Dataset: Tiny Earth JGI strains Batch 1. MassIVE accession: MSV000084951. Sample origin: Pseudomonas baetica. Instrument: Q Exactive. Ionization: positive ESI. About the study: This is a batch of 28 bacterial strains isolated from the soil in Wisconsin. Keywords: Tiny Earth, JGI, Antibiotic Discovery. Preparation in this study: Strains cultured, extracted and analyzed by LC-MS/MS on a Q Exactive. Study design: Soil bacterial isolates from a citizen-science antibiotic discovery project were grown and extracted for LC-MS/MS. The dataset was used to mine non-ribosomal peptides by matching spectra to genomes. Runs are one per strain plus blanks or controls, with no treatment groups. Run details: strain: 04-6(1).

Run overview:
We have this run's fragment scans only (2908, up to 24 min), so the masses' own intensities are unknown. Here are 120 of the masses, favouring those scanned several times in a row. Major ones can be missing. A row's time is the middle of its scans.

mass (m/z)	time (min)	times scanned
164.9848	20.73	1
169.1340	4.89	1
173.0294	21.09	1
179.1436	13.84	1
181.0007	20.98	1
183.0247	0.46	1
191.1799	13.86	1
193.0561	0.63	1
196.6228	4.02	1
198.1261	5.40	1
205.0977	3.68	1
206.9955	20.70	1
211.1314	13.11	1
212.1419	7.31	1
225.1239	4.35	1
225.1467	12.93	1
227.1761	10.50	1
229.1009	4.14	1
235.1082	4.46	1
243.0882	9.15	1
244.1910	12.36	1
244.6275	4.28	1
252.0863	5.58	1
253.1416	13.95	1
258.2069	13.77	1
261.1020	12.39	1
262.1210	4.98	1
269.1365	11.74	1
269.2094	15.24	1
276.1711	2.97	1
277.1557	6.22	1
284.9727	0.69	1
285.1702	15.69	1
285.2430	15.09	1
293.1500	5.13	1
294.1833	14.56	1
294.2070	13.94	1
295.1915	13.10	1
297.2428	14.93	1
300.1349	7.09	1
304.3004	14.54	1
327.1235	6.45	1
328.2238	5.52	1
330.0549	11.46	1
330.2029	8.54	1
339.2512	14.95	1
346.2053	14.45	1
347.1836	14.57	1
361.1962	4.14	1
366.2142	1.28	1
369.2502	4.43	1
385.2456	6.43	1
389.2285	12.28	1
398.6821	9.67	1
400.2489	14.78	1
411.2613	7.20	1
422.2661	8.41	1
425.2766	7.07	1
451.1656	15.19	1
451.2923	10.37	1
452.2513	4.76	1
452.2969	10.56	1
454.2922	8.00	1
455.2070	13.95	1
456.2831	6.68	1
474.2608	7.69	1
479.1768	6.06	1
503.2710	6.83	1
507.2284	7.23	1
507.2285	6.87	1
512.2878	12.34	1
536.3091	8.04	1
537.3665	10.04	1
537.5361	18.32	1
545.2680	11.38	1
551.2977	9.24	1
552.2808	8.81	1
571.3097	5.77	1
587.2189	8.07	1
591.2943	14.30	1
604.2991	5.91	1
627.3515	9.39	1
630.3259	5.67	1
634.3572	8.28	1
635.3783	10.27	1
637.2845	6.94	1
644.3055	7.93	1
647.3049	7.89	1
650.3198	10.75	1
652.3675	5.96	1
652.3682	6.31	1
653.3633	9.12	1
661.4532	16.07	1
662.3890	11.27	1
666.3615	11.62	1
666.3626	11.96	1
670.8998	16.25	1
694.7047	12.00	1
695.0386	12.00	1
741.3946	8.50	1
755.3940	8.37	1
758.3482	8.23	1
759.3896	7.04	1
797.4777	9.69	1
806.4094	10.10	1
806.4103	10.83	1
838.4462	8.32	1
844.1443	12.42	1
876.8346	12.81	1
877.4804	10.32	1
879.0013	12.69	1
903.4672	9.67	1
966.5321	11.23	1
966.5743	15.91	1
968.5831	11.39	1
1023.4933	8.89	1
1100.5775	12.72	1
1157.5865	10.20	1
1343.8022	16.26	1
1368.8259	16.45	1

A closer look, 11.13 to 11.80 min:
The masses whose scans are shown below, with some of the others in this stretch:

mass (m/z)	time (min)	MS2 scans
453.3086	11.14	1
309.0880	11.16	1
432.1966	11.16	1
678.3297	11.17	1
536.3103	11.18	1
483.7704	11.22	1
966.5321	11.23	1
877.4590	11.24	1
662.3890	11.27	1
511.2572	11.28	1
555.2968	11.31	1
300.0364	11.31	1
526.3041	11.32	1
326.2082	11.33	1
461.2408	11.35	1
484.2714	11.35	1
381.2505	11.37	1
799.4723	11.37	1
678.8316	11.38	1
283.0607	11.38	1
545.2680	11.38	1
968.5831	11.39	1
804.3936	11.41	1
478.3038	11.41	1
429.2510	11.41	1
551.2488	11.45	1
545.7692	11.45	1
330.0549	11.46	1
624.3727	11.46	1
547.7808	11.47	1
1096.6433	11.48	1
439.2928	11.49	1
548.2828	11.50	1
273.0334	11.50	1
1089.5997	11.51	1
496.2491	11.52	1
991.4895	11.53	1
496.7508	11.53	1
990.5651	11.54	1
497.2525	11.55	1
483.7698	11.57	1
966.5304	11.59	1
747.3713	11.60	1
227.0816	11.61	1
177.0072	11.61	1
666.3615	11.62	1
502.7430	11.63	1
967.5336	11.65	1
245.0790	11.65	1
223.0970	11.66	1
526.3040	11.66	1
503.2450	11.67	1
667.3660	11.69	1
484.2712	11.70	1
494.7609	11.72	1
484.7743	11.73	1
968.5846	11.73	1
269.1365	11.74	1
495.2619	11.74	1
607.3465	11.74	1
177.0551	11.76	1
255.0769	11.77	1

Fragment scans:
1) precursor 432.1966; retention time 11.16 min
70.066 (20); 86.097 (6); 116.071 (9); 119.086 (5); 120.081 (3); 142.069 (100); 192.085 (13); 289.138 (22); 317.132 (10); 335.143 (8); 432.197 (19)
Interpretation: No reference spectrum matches. Candidate ion formulas, none certain: C22H30N3O4S+ 0.15. Small ions: 119.086 C9H11+, 116.071 C5H10NO2+.

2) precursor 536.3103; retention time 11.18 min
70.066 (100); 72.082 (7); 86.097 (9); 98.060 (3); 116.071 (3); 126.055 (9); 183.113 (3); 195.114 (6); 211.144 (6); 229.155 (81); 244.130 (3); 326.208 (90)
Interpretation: C26H42N5O7+; most likely C26H41N5O7 as [M+H]+. No structure assigned. Estimated probability 0.99. Class: Polypeptides.
Candidates for C26H41N5O7 [M+H]+, with the chance of each: CC(C)CC(NC(=O)C1CCCN1C(=O)C1CCCN1C(=O)C(NC(=O)C1CCC(=O)N1)C(C)C)C(=O)O (in silico), p=8% | CCC(C)C(NC(=O)C1CCCN1C(=O)C1CCCN1C(=O)C(NC(=O)C1CCC(=O)N1)C(C)C)C(=O)O (in silico), p=5% | none of these, p=87%
Assigned peaks: 70.066 C4H8N+ | 72.082 C4H10N+ | 86.097 C5H12N+ | 126.055 C6H8NO2+ | 195.114 C10H15N2O2+ | 211.144 C11H19N2O2+ | 229.155 C11H21N2O3+ | 326.208 C16H28N3O4+

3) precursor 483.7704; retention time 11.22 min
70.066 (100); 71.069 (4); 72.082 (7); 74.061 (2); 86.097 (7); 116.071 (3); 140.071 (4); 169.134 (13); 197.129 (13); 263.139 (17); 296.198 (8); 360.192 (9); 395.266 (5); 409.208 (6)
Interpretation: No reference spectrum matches. No formula scored well. Small ions: 169.134 C9H17N2O+, 86.097 C5H12N+.

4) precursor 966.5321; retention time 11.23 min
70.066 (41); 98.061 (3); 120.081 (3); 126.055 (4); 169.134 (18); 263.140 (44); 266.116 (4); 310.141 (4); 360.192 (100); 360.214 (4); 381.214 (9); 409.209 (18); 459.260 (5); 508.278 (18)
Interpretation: C48H72N9O12+; most likely C48H71N9O12 as [M+H]+. No structure assigned. Estimated probability 0.74.
Assigned peaks: 70.066 C4H8N+ | 169.134 C9H17N2O+ | 263.140 C14H19N2O3+ | 310.141 C14H20N3O5+ | 360.192 C19H26N3O4+

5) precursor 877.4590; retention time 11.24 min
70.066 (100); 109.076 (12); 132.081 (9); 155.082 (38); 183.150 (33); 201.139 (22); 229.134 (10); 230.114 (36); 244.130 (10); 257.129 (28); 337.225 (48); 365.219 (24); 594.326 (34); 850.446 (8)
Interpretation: C43H61N10O10+; most likely C43H60N10O10 as [M+H]+. No structure assigned. Estimated probability 0.74.
Assigned peaks: 70.066 C4H8N+ | 109.076 C6H9N2+ | 132.081 C9H10N+ | 155.082 C7H11N2O2+ | 183.150 C10H19N2O+ | 201.139 C13H17N2+ | 229.134 C14H17N2O+ | 230.114 C9H16N3O4+ | 244.130 C10H18N3O4+ | 257.129 C15H17N2O2+ | 337.225 C17H29N4O3+ | 594.326 C27H44N7O8+

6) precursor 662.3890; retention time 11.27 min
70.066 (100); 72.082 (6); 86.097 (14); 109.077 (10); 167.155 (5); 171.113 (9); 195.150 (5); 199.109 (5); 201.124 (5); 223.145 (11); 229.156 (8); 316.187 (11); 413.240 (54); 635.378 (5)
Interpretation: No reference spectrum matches. No formula scored well. Small ions: 171.113 C8H15N2O2+, 167.155 C10H19N2+, 109.077 C6H9N2+.

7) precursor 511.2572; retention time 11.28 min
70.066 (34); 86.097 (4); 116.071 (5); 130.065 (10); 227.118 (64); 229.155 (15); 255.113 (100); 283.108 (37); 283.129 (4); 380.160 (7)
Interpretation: C27H35N4O6+; most likely C27H34N4O6 as [M+H]+. No structure assigned. Estimated probability 0.96.
Assigned peaks: 70.066 C4H8N+ | 116.071 C5H10NO2+ | 130.065 C9H8N+ | 227.118 C14H15N2O+ | 229.155 C11H21N2O3+ | 255.113 C15H15N2O2+ | 283.108 C16H15N2O3+ | 283.129 C13H19N2O5+

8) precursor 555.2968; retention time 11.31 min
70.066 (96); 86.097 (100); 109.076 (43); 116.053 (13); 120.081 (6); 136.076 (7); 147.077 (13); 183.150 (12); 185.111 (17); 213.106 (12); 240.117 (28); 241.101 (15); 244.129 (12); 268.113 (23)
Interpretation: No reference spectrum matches. No formula scored well. Small ions: 147.077 C5H11N2O3+, 136.076 C8H10NO+, 120.081 C8H10N+, 109.076 C6H9N2+, 86.097 C5H12N+.

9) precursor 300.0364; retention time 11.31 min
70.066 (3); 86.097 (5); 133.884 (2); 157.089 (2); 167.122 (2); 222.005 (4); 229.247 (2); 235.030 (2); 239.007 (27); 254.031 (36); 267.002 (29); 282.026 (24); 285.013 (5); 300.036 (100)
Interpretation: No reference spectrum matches. Candidate ion formulas, none certain: C12H14NO4S2+ 0.41. Losses from the precursor: H2O to 282.026, CH2O2 to 254.031. Small ions: 86.097 C5H12N+.

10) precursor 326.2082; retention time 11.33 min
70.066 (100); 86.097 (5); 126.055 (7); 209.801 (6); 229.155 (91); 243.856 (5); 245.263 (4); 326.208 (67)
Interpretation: [M+H]+ of C16H27N3O4; a weak lead is Pro-Pro-Ile, CCC(C)C(NC(=O)C1CCCN1C(=O)C1CCCN1)C(=O)O or something close to it. Estimated probability 0.52. Class: Polypeptides.
Candidates for C16H27N3O4 [M+H]+, with the chance of each: Pro-Pro-Ile, CCC(C)C(NC(=O)C1CCCN1C(=O)C1CCCN1)C(=O)O, p=5% | Pro-Pro-Leu, CC(C)CC(NC(=O)C1CCCN1C(=O)C1CCCN1)C(=O)O, p=5% | none of these, p=90%
Assigned peaks: 70.066 C4H8N+ | 86.097 C5H12N+ | 126.055 C6H8NO2+ | 229.155 C11H21N2O3+ loss of C5H7NO | 326.208 precursor

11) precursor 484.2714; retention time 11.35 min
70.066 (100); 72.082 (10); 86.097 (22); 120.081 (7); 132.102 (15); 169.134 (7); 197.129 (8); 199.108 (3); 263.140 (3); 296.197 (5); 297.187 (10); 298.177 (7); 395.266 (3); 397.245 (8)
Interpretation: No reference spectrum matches. No formula scored well. Small ions: 169.134 C9H17N2O+, 132.102 C6H14NO2+, 120.081 C8H10N+, 86.097 C5H12N+.

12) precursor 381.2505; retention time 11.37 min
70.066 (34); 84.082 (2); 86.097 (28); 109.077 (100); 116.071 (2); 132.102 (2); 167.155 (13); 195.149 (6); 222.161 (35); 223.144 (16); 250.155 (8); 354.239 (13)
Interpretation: C19H33N4O4+; most likely C19H32N4O4 as [M+H]+. No structure assigned. Estimated probability 0.86. Class: Carboxylic acids and derivatives.
Assigned peaks: 70.066 C4H8N+ | 86.097 C5H12N+ | 109.077 C6H9N2+ | 167.155 C10H19N2+ | 195.149 C11H19N2O+ loss of C8H14N2O3 | 222.161 C12H20N3O+ loss of C7H13NO3 | 223.144 C12H19N2O2+ loss of C7H14N2O2 | 250.155 C13H20N3O2+ loss of C6H13NO2

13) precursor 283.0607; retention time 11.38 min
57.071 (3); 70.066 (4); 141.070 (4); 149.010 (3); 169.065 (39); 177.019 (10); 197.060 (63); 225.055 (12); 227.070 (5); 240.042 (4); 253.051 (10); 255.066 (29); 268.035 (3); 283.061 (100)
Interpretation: Ion formula C16H11O5+; adduct and structure open. Estimated probability 1.00.
Assigned peaks: 169.065 C12H9O+ loss of C4H2O4 | 177.019 C9H5O4+ loss of C7H6O | 197.060 C13H9O2+ loss of C3H2O3 | 225.055 C14H9O3+ loss of C2H2O2 | 227.070 C14H11O3+ loss of C2O2 | 253.051 C15H9O4+ loss of CH2O | 255.066 C15H11O4+ loss of CO | 283.061 precursor

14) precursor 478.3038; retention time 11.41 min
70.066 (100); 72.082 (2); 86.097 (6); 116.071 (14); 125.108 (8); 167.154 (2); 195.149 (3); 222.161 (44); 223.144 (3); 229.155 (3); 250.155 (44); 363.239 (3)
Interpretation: Ion formula C24H40N5O5+; adduct and structure open. Estimated probability 0.96. Class: Polypeptides.
Assigned peaks: 70.066 C4H8N+ | 86.097 C5H12N+ | 116.071 C5H10NO2+ | 125.108 C7H13N2+ | 222.161 C12H20N3O+ | 250.155 C13H20N3O2+

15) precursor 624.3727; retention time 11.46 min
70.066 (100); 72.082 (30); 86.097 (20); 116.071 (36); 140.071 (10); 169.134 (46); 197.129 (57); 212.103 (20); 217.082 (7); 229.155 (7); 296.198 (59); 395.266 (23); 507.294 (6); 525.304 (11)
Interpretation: C29H50N7O8+; most likely C29H49N7O8 as [M+H]+. No structure assigned. Estimated probability 0.93. Class: Carboxylic acids and derivatives.
Candidates for C29H49N7O8 [M+H]+, with the chance of each: CC(C)C1NC(=O)C(C(C)C)NC(=O)C(C(C)C)NC(=O)C2CCCN2C(=O)C(C(C)O)NC(=O)C(CCC(N)=O)NC1=O (in silico), p=13% | none of these, p=87%
Assigned peaks: 70.066 C4H8N+ | 72.082 C4H10N+ | 86.097 C5H12N+ | 116.071 C5H10NO2+ | 140.071 C7H10NO2+ | 169.134 C9H17N2O+ | 197.129 C10H17N2O2+ | 212.103 C9H14N3O3+ | 217.082 C8H13N2O5+ | 229.155 C11H21N2O3+ | 296.198 C15H26N3O3+ | 507.294 C24H39N6O6+ loss of C5H11NO2 | 525.304 C24H41N6O7+ loss of C5H9NO

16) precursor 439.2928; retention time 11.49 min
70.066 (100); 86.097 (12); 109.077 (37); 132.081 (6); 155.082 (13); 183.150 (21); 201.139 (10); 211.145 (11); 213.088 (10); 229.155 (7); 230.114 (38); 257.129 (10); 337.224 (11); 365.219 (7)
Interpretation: C22H39N4O5+; most likely C22H38N4O5 as [M+H]+. No structure assigned. Estimated probability 0.71.
Assigned peaks: 70.066 C4H8N+ | 86.097 C5H12N+ | 109.077 C6H9N2+ | 132.081 C9H10N+ | 155.082 C7H11N2O2+ | 183.150 C10H19N2O+ | 201.139 C13H17N2+ | 211.145 C11H19N2O2+ | 213.088 C9H13N2O4+ | 229.155 C11H21N2O3+ | 230.114 C9H16N3O4+ | 337.224 C17H29N4O3+ loss of C5H10O2 | 365.219 C18H29N4O4+ loss of C4H10O

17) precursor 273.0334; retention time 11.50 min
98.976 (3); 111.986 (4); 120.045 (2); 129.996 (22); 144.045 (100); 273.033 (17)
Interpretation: Ion formula C13H9N2O3S+; adduct and structure open. Estimated probability 1.00. Class: Indoles and derivatives.
Assigned peaks: 129.996 C4H4NO2S+ loss of C9H5NO | 144.045 C9H6NO+ loss of C4H3NO2S | 273.033 precursor

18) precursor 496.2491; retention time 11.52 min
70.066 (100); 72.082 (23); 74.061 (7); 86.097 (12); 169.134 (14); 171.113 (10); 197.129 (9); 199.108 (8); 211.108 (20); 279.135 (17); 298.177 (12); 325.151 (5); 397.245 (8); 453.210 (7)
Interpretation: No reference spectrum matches. No formula scored well. Small ions: 171.113 C8H15N2O2+, 169.134 C9H17N2O+, 86.097 C5H12N+.

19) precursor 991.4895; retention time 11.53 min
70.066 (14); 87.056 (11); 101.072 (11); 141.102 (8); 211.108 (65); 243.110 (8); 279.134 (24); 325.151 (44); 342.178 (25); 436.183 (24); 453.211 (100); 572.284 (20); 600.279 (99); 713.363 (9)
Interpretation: Tentative composition C48H67N10O13+. Estimated probability 0.67.
Assigned peaks: 70.066 C4H8N+ | 87.056 C3H7N2O+ | 101.072 C4H9N2O+ | 141.102 C7H13N2O+ | 211.108 C10H15N2O3+ | 243.110 C9H15N4O4+ | 279.134 C14H19N2O4+

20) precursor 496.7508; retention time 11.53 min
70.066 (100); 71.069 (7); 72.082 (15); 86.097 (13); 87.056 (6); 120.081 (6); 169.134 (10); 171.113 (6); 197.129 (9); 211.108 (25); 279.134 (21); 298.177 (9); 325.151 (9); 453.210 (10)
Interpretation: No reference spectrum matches. No formula scored well. Small ions: 171.113 C8H15N2O2+, 169.134 C9H17N2O+, 120.081 C8H10N+, 87.056 C3H7N2O+, 86.097 C5H12N+.

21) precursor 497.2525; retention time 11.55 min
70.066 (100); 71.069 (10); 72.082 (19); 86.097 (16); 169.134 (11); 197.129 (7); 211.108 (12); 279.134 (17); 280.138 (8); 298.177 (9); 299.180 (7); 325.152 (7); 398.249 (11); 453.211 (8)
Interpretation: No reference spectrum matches. No formula scored well. Small ions: 169.134 C9H17N2O+, 86.097 C5H12N+.

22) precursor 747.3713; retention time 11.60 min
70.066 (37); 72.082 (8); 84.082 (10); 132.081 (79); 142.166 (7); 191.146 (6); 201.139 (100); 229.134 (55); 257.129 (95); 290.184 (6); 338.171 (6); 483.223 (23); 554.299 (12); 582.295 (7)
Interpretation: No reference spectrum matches. Candidate ion formulas, none certain: C38H55N2O13+ 0.24. Small ions: 132.081 C9H10N+, 84.082 C5H10N+.

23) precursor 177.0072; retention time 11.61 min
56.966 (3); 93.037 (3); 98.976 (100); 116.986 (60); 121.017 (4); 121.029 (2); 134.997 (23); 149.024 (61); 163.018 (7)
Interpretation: Reads as calcium adduct ion (CaC4H9O5+). Estimated probability 0.90.

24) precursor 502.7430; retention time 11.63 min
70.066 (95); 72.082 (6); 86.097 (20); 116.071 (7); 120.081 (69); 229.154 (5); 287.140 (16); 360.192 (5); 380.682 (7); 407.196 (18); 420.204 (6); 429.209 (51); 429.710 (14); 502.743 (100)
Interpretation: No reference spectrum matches. No formula scored well. Small ions: 120.081 C8H10N+, 116.071 C5H10NO2+, 86.097 C5H12N+.

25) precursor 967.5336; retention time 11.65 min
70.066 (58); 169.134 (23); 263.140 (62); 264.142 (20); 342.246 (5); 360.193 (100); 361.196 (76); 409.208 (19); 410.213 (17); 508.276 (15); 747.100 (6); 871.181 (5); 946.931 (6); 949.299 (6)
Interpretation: Tentative composition C48H72N9O12+. What was isolated is the M+1 isotope of that ion. Estimated probability 0.73.

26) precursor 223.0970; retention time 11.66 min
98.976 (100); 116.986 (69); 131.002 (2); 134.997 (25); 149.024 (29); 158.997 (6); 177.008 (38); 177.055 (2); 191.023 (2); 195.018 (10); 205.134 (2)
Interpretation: C12H15O4+; most likely C12H14O4 as [M+H]+. No structure assigned. Some main peaks are unassigned, so the spectrum may be mixed.

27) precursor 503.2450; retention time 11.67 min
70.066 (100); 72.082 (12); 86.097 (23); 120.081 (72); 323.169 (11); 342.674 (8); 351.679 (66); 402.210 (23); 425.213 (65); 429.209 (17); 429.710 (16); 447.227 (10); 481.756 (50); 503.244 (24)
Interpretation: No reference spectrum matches. No formula scored well. Small ions: 120.081 C8H10N+, 86.097 C5H12N+.

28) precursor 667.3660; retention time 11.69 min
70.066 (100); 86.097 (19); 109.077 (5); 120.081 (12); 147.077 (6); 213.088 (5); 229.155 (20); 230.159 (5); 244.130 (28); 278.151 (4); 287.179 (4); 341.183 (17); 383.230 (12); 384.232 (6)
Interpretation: Tentative composition C34H48N7O7+. What was isolated is the M+1 isotope of that ion. Estimated probability 0.89.

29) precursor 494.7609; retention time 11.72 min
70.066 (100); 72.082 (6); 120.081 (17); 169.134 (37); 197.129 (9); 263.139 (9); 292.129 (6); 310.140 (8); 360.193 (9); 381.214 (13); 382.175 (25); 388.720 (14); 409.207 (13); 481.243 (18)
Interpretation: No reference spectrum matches. No formula scored well. Small ions: 169.134 C9H17N2O+, 120.081 C8H10N+.

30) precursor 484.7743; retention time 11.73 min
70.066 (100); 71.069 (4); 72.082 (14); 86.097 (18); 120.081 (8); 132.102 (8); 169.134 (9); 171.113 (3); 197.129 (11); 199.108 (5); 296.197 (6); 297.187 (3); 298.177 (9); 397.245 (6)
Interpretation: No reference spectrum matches. No formula scored well. Small ions: 169.134 C9H17N2O+, 132.102 C6H14NO2+, 120.081 C8H10N+, 86.097 C5H12N+.

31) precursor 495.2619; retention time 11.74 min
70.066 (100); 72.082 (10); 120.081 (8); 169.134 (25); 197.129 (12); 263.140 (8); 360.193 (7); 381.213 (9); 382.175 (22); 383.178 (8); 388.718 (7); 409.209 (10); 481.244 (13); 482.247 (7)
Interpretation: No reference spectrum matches. No formula scored well. Small ions: 169.134 C9H17N2O+, 120.081 C8H10N+.

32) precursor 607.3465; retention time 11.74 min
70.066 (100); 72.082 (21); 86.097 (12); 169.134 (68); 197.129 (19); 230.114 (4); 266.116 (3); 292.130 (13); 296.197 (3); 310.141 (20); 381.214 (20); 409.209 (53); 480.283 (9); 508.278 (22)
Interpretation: Tentative composition C29H47N6O8+. Estimated probability 0.68.
Assigned peaks: 70.066 C4H8N+ | 72.082 C4H10N+ | 86.097 C5H12N+ | 169.134 C9H17N2O+ | 197.129 C10H17N2O2+ | 230.114 C9H16N3O4+ | 292.130 C14H18N3O4+ | 310.141 C14H20N3O5+ | 381.214 C18H29N4O5+ | 409.209 C19H29N4O6+ loss of C10H18N2O2 | 480.283 C23H38N5O6+ loss of C6H9NO2 | 508.278 C24H38N5O7+ loss of C5H9NO

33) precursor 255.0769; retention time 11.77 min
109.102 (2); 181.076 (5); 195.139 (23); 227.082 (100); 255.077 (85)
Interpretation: C14H11N2O3+; most likely C14H10N2O3 as [M+H]+. No structure assigned. Estimated probability 0.96.
Candidates for C14H10N2O3 [M+H]+, with the chance of each: 9H-Pyrido(3,4-b)indole-3-carboxylic acid, 1-acetyl-, CC(=O)c1nc(C(=O)O)cc2c1[nH]c1ccccc12, p=10% | O=C(O)c1cc2c([nH]c3ccccc32)c(C=CO)n1 (in silico), p=5% | 5-methyl-4-oxo-1H-1,10-phenanthroline-2-carboxylic acid, Cc1cc2cccnc2c2[nH]c(C(=O)O)cc(=O)c12, p=3% | none of these, p=82%
Assigned peaks: 181.076 C12H9N2+ loss of C2H2O3 | 227.082 C13H11N2O2+ loss of CO | 255.077 precursor

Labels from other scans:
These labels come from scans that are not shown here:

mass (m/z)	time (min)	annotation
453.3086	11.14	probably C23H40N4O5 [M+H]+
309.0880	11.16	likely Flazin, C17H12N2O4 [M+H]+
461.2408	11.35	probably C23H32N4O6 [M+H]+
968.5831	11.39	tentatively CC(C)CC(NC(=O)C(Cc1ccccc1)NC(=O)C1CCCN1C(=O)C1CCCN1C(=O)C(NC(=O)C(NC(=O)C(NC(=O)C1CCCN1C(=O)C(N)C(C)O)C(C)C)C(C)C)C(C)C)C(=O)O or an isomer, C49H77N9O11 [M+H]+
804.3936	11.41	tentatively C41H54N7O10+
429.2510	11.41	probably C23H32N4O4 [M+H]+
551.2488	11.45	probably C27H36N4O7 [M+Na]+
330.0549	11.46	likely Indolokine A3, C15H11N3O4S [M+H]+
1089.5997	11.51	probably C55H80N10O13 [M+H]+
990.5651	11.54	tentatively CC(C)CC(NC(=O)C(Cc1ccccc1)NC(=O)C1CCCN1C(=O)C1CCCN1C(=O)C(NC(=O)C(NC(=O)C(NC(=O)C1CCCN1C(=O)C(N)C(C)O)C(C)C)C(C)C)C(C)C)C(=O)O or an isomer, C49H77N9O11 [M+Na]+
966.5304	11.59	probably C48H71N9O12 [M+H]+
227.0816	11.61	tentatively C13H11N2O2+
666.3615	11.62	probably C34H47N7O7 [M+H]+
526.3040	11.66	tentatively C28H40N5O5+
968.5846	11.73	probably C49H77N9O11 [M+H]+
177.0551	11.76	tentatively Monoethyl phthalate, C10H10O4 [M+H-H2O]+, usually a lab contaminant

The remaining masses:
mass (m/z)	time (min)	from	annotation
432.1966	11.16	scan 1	unknown
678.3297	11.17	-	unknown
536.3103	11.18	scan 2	probably C26H41N5O7 [M+H]+
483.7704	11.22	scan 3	unknown
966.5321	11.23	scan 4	probably C48H71N9O12 [M+H]+
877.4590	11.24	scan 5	probably C43H60N10O10 [M+H]+
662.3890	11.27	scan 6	unknown
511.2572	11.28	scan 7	probably C27H34N4O6 [M+H]+
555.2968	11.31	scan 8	unknown
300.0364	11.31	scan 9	unknown
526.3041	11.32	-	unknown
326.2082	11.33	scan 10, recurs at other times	tentatively Pro-Pro-Ile or an isomer, C16H27N3O4 [M+H]+ (perhaps background, or a peak's tail)
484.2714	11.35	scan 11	unknown
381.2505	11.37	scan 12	probably C19H32N4O4 [M+H]+
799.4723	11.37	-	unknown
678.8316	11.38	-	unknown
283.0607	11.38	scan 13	C16H11O5+
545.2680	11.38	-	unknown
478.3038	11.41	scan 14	C24H40N5O5+
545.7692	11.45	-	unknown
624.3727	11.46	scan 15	probably C29H49N7O8 [M+H]+
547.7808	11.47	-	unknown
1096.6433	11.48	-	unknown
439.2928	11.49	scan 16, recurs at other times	probably C22H38N4O5 [M+H]+ (perhaps background, or a peak's tail)
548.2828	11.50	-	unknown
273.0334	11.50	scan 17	C13H9N2O3S+
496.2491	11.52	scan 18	unknown
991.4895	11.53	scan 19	tentatively C48H67N10O13+
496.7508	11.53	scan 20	unknown
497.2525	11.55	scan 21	unknown
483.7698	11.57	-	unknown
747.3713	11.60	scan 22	unknown
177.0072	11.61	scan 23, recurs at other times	probably a calcium adduct ion (perhaps background, or a peak's tail)
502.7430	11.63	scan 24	unknown
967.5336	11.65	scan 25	perhaps an isotope peak of C48H72N9O12+
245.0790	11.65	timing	probably [M+Na]+ of the molecule that gives 223.0970 (C12H14O4)
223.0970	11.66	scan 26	probably C12H14O4 [M+H]+ (the spectrum may be mixed)
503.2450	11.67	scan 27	unknown
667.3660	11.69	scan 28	perhaps an isotope peak of C34H48N7O7+
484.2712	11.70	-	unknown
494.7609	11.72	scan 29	unknown
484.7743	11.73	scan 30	unknown
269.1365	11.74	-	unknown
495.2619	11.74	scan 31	unknown
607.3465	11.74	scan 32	tentatively C29H47N6O8+
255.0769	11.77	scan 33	probably C14H10N2O3 [M+H]+

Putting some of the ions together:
- At 11.66 min, 2 masses probably come from one molecule, C12H14O4: 223.0970 [M+H]+ and 245.0790 [M+Na]+.